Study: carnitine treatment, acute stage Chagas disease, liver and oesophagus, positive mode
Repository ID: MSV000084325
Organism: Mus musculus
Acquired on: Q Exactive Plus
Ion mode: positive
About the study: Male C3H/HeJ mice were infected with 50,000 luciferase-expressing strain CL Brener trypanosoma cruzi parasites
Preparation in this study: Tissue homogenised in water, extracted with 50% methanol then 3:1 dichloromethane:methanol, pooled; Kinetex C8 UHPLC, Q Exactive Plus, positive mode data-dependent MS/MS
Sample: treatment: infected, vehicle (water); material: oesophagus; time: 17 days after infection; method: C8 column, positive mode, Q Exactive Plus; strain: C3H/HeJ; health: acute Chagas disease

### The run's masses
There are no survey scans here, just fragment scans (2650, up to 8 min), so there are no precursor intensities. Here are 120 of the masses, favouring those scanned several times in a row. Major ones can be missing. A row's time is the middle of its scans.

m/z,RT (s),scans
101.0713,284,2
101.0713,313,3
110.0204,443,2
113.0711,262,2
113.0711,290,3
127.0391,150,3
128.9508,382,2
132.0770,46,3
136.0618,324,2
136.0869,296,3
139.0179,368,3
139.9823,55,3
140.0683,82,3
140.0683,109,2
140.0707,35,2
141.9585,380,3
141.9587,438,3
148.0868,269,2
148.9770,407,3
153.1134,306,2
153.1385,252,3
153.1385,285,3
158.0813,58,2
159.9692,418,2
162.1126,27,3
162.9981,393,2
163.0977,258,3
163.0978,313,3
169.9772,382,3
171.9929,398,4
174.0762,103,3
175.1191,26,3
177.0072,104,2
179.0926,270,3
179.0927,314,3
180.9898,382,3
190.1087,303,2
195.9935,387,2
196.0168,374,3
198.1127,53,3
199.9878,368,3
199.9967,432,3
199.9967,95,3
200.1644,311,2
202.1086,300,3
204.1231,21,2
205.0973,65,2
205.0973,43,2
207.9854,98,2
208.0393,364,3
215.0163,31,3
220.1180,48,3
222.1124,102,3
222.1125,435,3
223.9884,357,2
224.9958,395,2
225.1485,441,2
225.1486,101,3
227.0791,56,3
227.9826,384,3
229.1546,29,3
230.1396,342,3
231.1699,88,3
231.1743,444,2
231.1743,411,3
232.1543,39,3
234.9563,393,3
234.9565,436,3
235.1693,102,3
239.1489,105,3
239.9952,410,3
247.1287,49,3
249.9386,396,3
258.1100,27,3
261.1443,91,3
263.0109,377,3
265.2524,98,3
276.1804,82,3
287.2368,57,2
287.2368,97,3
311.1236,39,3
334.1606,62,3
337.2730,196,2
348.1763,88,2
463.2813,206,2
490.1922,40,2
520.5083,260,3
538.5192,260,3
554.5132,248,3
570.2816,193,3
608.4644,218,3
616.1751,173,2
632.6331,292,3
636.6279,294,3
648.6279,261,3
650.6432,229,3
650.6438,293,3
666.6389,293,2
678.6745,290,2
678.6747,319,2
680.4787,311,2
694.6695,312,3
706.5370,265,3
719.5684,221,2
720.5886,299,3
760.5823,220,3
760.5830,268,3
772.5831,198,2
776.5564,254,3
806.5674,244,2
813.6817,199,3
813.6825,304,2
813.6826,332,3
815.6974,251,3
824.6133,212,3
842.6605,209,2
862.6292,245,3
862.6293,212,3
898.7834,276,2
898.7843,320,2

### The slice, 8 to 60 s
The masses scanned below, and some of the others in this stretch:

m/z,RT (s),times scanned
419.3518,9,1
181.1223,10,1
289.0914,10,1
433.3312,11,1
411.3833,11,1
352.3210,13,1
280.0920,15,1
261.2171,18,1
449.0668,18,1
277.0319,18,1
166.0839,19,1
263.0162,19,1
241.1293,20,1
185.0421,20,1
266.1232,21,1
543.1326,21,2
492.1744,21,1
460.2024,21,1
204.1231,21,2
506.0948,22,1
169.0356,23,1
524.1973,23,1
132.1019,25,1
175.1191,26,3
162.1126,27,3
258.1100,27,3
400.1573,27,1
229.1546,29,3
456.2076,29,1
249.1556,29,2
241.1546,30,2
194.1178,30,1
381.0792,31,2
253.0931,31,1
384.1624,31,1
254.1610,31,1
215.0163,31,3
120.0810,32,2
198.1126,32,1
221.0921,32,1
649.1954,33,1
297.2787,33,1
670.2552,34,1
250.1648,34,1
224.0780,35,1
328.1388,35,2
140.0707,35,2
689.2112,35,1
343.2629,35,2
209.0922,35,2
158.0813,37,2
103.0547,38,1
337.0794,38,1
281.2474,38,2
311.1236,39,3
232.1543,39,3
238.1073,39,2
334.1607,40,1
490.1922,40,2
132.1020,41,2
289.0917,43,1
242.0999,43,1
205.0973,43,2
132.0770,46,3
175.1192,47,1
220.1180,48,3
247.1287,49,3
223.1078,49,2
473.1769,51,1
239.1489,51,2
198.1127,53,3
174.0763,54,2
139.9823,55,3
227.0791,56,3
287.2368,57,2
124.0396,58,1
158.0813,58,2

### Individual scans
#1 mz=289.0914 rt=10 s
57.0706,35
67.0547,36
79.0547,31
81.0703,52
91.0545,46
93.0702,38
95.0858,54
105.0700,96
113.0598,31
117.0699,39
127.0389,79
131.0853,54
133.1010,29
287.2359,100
The ion is C12H17O8+.
Peak formulas, by exact mass:
  57.0706 C4H9+
  67.0547 C5H7+
  79.0547 C6H7+
  81.0703 C6H9+
  91.0545 C7H7+
  93.0702 C7H9+
  95.0858 C7H11+
  105.0700 C8H9+
  113.0598 C6H9O2+
  117.0699 C9H9+
  127.0389 C6H7O3+
  131.0853 C10H11+
  133.1010 C10H13+

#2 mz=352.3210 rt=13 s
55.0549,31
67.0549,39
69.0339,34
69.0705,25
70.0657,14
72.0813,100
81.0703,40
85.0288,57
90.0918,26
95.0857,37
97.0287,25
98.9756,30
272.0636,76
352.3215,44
Best ion formula, uncertain: C22H42NO2+.
Peak formulas, by exact mass:
  55.0549 C4H7+
  67.0549 C5H7+
  69.0339 C4H5O+
  69.0705 C5H9+
  70.0657 C4H8N+
  72.0813 C4H10N+
  81.0703 C6H9+
  85.0288 C4H5O2+
  90.0918 C4H12NO+
  95.0857 C7H11+
  97.0287 C5H5O2+
  352.3215 precursor

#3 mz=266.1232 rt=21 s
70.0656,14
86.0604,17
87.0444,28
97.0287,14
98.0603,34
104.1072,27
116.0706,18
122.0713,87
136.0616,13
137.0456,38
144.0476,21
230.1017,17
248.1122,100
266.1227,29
Tentatively 1-[(3-carboxypropyl)amino]-1-deoxy-fructofuranose, O=C(O)CCCNCC1(O)OC(CO)C(O)C1O or a related isomer (C10H19NO7, [M+H]+). Class: Carboxylic acids and derivatives.
Peak formulas, by exact mass:
  70.0656 C4H8N+
  86.0604 C4H8NO+
  87.0444 C4H7O2+
  97.0287 C5H5O2+
  98.0603 C5H8NO+
  104.1072 C5H14NO+
  116.0706 C5H10NO2+
  136.0616 C4H10NO4+
  137.0456 C4H9O5+
  230.1017 C10H16NO5+
  248.1122 C10H18NO6+
  266.1227 precursor
Structure candidates for C10H19NO7 [M+H]+, most likely first:
  1-[(3-carboxypropyl)amino]-1-deoxy-fructofuranose, O=C(O)CCCNCC1(O)OC(CO)C(O)C1O, p=0.37
  O=C(O)CCCNCC1(O)OCC(O)C(O)C1O, p=0.03
  other, p=0.60

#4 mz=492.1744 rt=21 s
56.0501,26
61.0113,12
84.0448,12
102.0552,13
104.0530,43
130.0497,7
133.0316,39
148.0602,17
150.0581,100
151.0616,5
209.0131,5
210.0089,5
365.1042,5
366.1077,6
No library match. No confident formula. By mass alone: 130.0497 C5H8NO3+, 102.0552 C4H8NO2+, 84.0448 C4H6NO+, 56.0501 C3H6N+.

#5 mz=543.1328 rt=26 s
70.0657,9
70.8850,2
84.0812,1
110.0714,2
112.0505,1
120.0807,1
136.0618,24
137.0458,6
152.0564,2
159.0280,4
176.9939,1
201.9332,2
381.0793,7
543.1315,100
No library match. No confident formula. By mass alone: 120.0807 C8H10N+, 112.0505 C4H6N3O+, 110.0714 C5H8N3+, 84.0812 C5H10N+, 70.0657 C4H8N+. Possible markers: 70.0657 (proline immonium).

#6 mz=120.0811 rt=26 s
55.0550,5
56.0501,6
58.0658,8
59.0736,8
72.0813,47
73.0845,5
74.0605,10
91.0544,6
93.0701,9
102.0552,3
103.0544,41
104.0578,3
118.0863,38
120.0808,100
The ion is C8H10N+.

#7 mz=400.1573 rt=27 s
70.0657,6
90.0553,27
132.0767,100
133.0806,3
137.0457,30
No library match. No confident formula. By mass alone: 90.0553 C3H8NO2+, 70.0657 C4H8N+.

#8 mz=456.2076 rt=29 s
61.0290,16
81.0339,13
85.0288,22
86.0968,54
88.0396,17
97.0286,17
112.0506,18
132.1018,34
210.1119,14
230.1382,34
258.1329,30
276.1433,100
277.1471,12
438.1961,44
Likely formula C18H33NO12 ([M+H]+, ion C18H34NO12+).
Peak formulas, by exact mass:
  61.0290 C2H5O2+
  81.0339 C5H5O+
  85.0288 C4H5O2+
  86.0968 C5H12N+
  88.0396 C3H6NO2+
  97.0286 C5H5O2+
  132.1018 C6H14NO2+
  210.1119 C11H16NO3+
  230.1382 C11H20NO4+
  258.1329 C12H20NO5+
  438.1961 C18H32NO11+
Structure candidates for C18H33NO12 [M+H]+, most likely first:
  CC(C)CC(NCC1(O)OC(CO)C(OC2OC(CO)C(O)C(O)C2O)C1O)C(=O)O, p=0.10
  CC(C)CC(NCC1(O)OCC(O)C(OC2OC(CO)C(O)C(O)C2O)C1O)C(=O)O, p=0.08
  other, p=0.82

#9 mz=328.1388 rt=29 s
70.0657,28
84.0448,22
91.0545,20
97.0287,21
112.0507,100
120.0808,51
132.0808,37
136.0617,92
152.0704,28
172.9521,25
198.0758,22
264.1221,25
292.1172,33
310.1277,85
Best ion formula, uncertain: C15H22NO7+.
Peak formulas, by exact mass:
  70.0657 C4H8N+
  84.0448 C4H6NO+
  91.0545 C7H7+
  97.0287 C5H5O2+
  120.0808 C8H10N+
  132.0808 C9H10N+
  136.0617 C4H10NO4+
  152.0704 C8H10NO2+
  198.0758 C9H12NO4+
  292.1172 C15H18NO5+
  310.1277 C15H20NO6+

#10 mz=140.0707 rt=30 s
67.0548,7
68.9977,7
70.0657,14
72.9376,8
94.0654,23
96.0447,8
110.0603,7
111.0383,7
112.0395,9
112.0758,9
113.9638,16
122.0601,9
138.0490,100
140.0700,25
Best ion formula, uncertain: C7H10NO2+. A better scan would help confirm this.

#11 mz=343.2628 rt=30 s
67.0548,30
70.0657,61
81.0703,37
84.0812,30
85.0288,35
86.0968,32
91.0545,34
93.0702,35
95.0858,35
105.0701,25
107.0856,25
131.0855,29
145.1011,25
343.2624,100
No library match. No confident formula. By mass alone: 145.1011 C11H13+, 131.0855 C10H11+, 107.0856 C8H11+, 105.0701 C8H9+, 95.0858 C7H11+, 93.0702 C7H9+, 91.0545 C7H7+, 86.0968 C5H12N+, 85.0288 C4H5O2+, 84.0812 C5H10N+, 81.0703 C6H9+, 70.0657 C4H8N+, 67.0548 C5H7+. Possible markers: 91.0545 (benzyl or tropylium), 86.0968 (leucine or isoleucine immonium), 84.0812 (lysine or pipecolate immonium).

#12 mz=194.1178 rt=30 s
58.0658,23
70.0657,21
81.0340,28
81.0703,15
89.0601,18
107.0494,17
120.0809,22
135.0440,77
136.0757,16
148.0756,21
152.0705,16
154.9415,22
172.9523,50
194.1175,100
Best ion formula, uncertain: C11H16NO2+.
Peak formulas, by exact mass:
  58.0658 C3H8N+
  70.0657 C4H8N+
  81.0340 C5H5O+
  81.0703 C6H9+
  107.0494 C7H7O+
  120.0809 C8H10N+
  135.0440 C8H7O2+
  136.0757 C8H10NO+
  148.0756 C9H10NO+
  152.0705 C8H10NO2+
  194.1175 precursor

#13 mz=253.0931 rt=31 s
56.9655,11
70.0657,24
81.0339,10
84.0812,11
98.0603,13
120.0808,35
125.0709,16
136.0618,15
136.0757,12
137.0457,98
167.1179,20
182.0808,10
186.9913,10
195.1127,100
Best ion formula, uncertain: C10H13N4O4+. A better scan would help confirm this.
Peak formulas, by exact mass:
  70.0657 C4H8N+
  81.0339 C5H5O+
  84.0812 C5H10N+
  98.0603 C5H8NO+
  120.0808 C8H10N+
  125.0709 C6H9N2O+
  136.0757 C8H10NO+
  137.0457 C5H5N4O+
  182.0808 C9H12NO3+
Structure candidates for C10H12N4O4 [M+H]+, most likely first:
  Deoxyinosine, O=c1[nH]cnc2c1ncn2C1CC(O)C(CO)O1, p=0.08
  O=c1[nH]cnc2c1cnn2C1OC(CO)CC1O, p=0.03
  other, p=0.89

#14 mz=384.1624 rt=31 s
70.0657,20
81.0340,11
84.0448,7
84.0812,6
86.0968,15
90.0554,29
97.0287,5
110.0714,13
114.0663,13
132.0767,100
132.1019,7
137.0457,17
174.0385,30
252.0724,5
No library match. No confident formula. By mass alone: 114.0663 C4H8N3O+, 110.0714 C5H8N3+, 90.0554 C3H8NO2+, 86.0968 C5H12N+, 84.0812 C5H10N+, 84.0448 C4H6NO+, 81.0340 C5H5O+, 70.0657 C4H8N+. Possible markers: 70.0657 (proline immonium).

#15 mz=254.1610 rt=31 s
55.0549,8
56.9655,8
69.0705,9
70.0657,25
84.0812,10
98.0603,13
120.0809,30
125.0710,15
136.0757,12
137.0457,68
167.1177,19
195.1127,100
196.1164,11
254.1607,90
Best ion formula, uncertain: C11H20N5O2+.
Peak formulas, by exact mass:
  55.0549 C4H7+
  69.0705 C5H9+
  70.0657 C4H8N+
  84.0812 C5H10N+
  98.0603 C5H8NO+
  120.0809 C8H10N+
  125.0710 C6H9N2O+
  136.0757 C8H10NO+
  137.0457 C5H5N4O+
  167.1177 C9H15N2O+
  195.1127 C10H15N2O2+
  254.1607 precursor
Structure candidates for C11H19N5O2 [M+H]+, most likely first:
  Verpacamide A, NC(N)=NCCCC1NC(=O)C2CCCN2C1=O, p=0.40
  other, p=0.60

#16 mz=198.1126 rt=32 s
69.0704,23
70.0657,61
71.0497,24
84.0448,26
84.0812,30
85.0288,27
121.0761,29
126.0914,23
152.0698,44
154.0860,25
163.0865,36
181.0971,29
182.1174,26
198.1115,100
Best ion formula, uncertain: C10H16NO3+.
Peak formulas, by exact mass:
  69.0704 C5H9+
  70.0657 C4H8N+
  71.0497 C4H7O+
  84.0448 C4H6NO+
  84.0812 C5H10N+
  85.0288 C4H5O2+
  126.0914 C7H12NO+
  154.0860 C8H12NO2+
  198.1115 precursor

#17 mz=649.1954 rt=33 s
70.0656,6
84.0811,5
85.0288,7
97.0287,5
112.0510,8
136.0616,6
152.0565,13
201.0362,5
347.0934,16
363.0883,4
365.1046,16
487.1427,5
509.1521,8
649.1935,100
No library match. No confident formula. Neutral losses: C6H10O5 to 487.1427. By mass alone: 97.0287 C5H5O2+, 85.0288 C4H5O2+, 84.0811 C5H10N+, 70.0656 C4H8N+. Possible markers: 84.0811 (lysine or pipecolate immonium), 70.0656 (proline immonium).

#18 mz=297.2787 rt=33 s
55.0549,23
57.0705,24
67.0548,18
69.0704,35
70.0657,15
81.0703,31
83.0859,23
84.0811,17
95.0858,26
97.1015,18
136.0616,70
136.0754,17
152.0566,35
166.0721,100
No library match. No confident formula. By mass alone: 97.1015 C7H13+, 95.0858 C7H11+, 84.0811 C5H10N+, 83.0859 C6H11+, 81.0703 C6H9+, 70.0657 C4H8N+, 69.0704 C5H9+, 67.0548 C5H7+, 57.0705 C4H9+, 55.0549 C4H7+. Possible markers: 84.0811 (lysine or pipecolate immonium), 70.0657 (proline immonium).

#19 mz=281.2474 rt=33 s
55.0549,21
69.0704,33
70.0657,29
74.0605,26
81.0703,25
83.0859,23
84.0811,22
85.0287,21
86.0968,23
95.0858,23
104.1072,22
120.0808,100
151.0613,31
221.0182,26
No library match. No confident formula. By mass alone: 95.0858 C7H11+, 85.0287 C4H5O2+, 83.0859 C6H11+, 81.0703 C6H9+, 74.0605 C3H8NO+, 70.0657 C4H8N+, 69.0704 C5H9+, 55.0549 C4H7+. Possible markers: 70.0657 (proline immonium).

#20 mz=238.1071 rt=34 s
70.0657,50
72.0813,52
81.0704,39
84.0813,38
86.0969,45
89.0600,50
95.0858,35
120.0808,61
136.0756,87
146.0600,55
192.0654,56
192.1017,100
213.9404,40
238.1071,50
[M+H]+ of C12H15NO4; best candidate, uncertain: 3-(4-hydroxyphenyl)-2-(propanoylamino)propanoic acid, CCC(=O)NC(Cc1ccc(O)cc1)C(=O)O.
Peak formulas, by exact mass:
  70.0657 C4H8N+
  72.0813 C4H10N+
  81.0704 C6H9+
  84.0813 C5H10N+
  86.0969 C5H12N+
  89.0600 C4H9O2+
  95.0858 C7H11+
  120.0808 C8H10N+
  136.0756 C8H10NO+
  146.0600 C9H8NO+
  192.0654 C10H10NO3+
  192.1017 C11H14NO2+
  238.1071 precursor
Structure candidates for C12H15NO4 [M+H]+, most likely first:
  3-(4-hydroxyphenyl)-2-(propanoylamino)propanoic acid, CCC(=O)NC(Cc1ccc(O)cc1)C(=O)O, p=0.55
  other, p=0.45

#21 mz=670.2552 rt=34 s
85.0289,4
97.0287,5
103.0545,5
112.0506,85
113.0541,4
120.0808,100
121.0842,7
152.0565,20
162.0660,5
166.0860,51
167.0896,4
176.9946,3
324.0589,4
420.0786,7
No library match. No confident formula. By mass alone: 120.0808 C8H10N+, 112.0506 C4H6N3O+, 97.0287 C5H5O2+. Possible markers: 120.0808 (phenylalanine immonium).

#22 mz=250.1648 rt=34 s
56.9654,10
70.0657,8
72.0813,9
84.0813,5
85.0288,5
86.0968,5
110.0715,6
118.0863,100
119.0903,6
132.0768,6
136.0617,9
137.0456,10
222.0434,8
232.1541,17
Likely formula C11H23NO5 ([M+H]+, ion C11H24NO5+).
Peak formulas, by exact mass:
  70.0657 C4H8N+
  72.0813 C4H10N+
  84.0813 C5H10N+
  85.0288 C4H5O2+
  86.0968 C5H12N+
  118.0863 C5H12NO2+
  136.0617 C4H10NO4+
  137.0456 C4H9O5+
  232.1541 C11H22NO4+

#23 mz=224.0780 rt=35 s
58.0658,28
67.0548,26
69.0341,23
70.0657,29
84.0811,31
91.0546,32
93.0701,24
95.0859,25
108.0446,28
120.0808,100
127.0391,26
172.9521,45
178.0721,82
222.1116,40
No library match. No confident formula. Neutral losses: CH2O2 to 178.0721. By mass alone: 120.0808 C8H10N+, 108.0446 C6H6NO+, 93.0701 C7H9+, 91.0546 C7H7+, 84.0811 C5H10N+, 70.0657 C4H8N+, 69.0341 C4H5O+, 58.0658 C3H8N+. Possible markers: 120.0808 (phenylalanine immonium), 91.0546 (benzyl or tropylium), 84.0811 (lysine or pipecolate immonium).

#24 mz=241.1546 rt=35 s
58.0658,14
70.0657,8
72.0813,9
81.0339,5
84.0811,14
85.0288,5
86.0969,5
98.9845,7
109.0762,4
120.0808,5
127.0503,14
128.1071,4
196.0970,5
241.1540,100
Best ion formula, uncertain: C12H21N2O3+.
Peak formulas, by exact mass:
  58.0658 C3H8N+
  70.0657 C4H8N+
  72.0813 C4H10N+
  81.0339 C5H5O+
  84.0811 C5H10N+
  85.0288 C4H5O2+
  86.0969 C5H12N+
  109.0762 C6H9N2+
  120.0808 C8H10N+
  127.0503 C5H7N2O2+
  128.1071 C7H14NO+
  196.0970 C10H14NO3+
  241.1540 precursor
Structure candidates for C12H17NO3 [M+NH4]+, most likely first:
  Ethamivan, CCN(CC)C(=O)c1ccc(O)c(OC)c1, p=0.36
  other, p=0.64

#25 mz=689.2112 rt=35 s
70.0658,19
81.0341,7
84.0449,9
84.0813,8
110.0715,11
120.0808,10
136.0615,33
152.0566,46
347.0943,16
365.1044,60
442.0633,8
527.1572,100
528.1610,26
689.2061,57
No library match. No confident formula. By mass alone: 120.0808 C8H10N+, 110.0715 C5H8N3+, 84.0813 C5H10N+, 84.0449 C4H6NO+, 81.0341 C5H5O+, 70.0658 C4H8N+. Possible markers: 70.0658 (proline immonium).

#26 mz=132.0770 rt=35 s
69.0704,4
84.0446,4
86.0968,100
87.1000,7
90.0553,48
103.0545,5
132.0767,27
The ion is C4H10N3O2+. Much of the strong signal is not assigned to this ion.

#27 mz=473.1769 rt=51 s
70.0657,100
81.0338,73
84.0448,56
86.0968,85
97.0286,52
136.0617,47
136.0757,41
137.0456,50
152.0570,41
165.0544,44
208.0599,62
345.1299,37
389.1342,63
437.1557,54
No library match. No confident formula. By mass alone: 97.0286 C5H5O2+, 86.0968 C5H12N+, 84.0448 C4H6NO+, 81.0338 C5H5O+, 70.0657 C4H8N+. Possible markers: 86.0968 (leucine or isoleucine immonium), 84.0448 (glutamate or glutamine fragment), 70.0657 (proline immonium).

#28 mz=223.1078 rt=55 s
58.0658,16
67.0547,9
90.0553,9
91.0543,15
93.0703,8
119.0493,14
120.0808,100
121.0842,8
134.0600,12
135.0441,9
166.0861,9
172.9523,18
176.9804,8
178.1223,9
Likely formula C11H14N2O3 ([M+H]+, ion C11H15N2O3+). Class: Carboxylic acids and derivatives.
Peak formulas, by exact mass:
  58.0658 C3H8N+
  67.0547 C5H7+
  90.0553 C3H8NO2+
  91.0543 C7H7+
  93.0703 C7H9+
  119.0493 C8H7O+
  120.0808 C8H10N+
  134.0600 C8H8NO+
  135.0441 C8H7O2+
  166.0861 C9H12NO2+
Structure candidates for C11H14N2O3 [M+H]+, most likely first:
  Glycyl-phenylalanine, NCC(=O)NC(Cc1ccccc1)C(=O)O, p=0.48
  other, p=0.52

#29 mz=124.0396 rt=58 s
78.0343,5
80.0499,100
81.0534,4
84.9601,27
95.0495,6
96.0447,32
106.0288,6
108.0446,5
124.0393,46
The ion is C6H6NO2+. Class: Pyridines and derivatives.
Peak formulas, by exact mass:
  78.0343 C5H4N+
  80.0499 C5H6N+
  96.0447 C5H6NO+
  106.0288 C6H4NO+
  124.0393 precursor

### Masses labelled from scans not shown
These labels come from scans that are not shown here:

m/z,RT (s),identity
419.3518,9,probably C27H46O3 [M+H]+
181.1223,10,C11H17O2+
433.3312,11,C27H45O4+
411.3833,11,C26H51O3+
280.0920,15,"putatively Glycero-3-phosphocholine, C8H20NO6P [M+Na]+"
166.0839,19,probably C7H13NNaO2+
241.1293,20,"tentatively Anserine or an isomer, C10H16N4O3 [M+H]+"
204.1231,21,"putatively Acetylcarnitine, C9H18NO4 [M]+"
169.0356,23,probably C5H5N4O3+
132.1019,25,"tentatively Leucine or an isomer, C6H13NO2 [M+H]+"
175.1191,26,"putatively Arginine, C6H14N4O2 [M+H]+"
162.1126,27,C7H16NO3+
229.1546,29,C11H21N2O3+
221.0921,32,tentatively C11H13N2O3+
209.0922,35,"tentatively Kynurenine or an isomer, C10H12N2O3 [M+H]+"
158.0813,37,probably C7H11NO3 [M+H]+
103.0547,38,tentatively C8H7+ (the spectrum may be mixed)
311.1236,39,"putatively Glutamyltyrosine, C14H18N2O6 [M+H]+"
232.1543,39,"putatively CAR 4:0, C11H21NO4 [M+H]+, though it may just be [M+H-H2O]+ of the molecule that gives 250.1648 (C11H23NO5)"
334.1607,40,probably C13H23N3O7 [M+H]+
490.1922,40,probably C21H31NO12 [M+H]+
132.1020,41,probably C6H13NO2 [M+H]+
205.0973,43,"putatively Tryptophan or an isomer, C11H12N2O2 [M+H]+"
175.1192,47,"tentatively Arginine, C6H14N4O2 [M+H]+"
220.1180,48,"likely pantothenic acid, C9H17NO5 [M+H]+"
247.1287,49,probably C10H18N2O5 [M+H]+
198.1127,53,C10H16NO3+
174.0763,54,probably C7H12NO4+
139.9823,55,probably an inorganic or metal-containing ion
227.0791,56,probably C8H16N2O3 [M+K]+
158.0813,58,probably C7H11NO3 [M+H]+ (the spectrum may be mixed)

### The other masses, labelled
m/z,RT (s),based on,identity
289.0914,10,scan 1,C12H17O8+
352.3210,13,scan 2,tentatively C22H42NO2+
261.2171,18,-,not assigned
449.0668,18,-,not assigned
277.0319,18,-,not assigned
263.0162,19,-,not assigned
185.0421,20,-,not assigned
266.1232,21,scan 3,"tentatively 1-[(3-carboxypropyl)amino]-1-deoxy-fructofuranose or an isomer, C10H19NO7 [M+H]+"
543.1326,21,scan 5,not assigned
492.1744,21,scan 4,not assigned
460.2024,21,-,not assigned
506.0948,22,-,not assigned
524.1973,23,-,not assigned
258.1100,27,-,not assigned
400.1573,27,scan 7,not assigned
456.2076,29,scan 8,probably C18H33NO12 [M+H]+
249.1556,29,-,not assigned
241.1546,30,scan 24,tentatively C12H21N2O3+
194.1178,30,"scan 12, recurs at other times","tentatively C11H16NO2+ (perhaps background, or a peak's tail)"
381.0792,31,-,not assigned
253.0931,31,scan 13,tentatively C10H13N4O4+
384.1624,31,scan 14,not assigned
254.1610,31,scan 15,tentatively C11H20N5O2+
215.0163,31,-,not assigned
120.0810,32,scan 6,probably C8H10N+
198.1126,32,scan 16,tentatively C10H16NO3+
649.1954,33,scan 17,not assigned
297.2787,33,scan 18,not assigned
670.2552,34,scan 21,not assigned
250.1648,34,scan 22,probably C11H23NO5 [M+H]+
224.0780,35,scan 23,not assigned
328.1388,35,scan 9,tentatively C15H22NO7+
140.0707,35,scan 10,tentatively C7H10NO2+
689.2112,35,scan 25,not assigned
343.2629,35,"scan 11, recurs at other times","not assigned (perhaps background, or a peak's tail)"
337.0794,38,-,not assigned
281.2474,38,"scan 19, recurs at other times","not assigned (perhaps background, or a peak's tail)"
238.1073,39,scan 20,"tentatively 3-(4-hydroxyphenyl)-2-(propanoylamino)propanoic acid, C12H15NO4 [M+H]+"
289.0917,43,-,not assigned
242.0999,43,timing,probably [M+Na]+ of the molecule that gives 220.1180 (likely pantothenic acid)
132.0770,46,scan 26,probably C4H10N3O2+ (the spectrum may be mixed)
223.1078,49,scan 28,probably C11H14N2O3 [M+H]+
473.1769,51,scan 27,not assigned
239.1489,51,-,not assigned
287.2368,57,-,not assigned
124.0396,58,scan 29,C6H6NO2+

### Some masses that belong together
- At 48 s, 2 masses probably come from one molecule, likely pantothenic acid (C9H17NO5): 220.1180 [M+H]+ and 242.0999 [M+Na]+.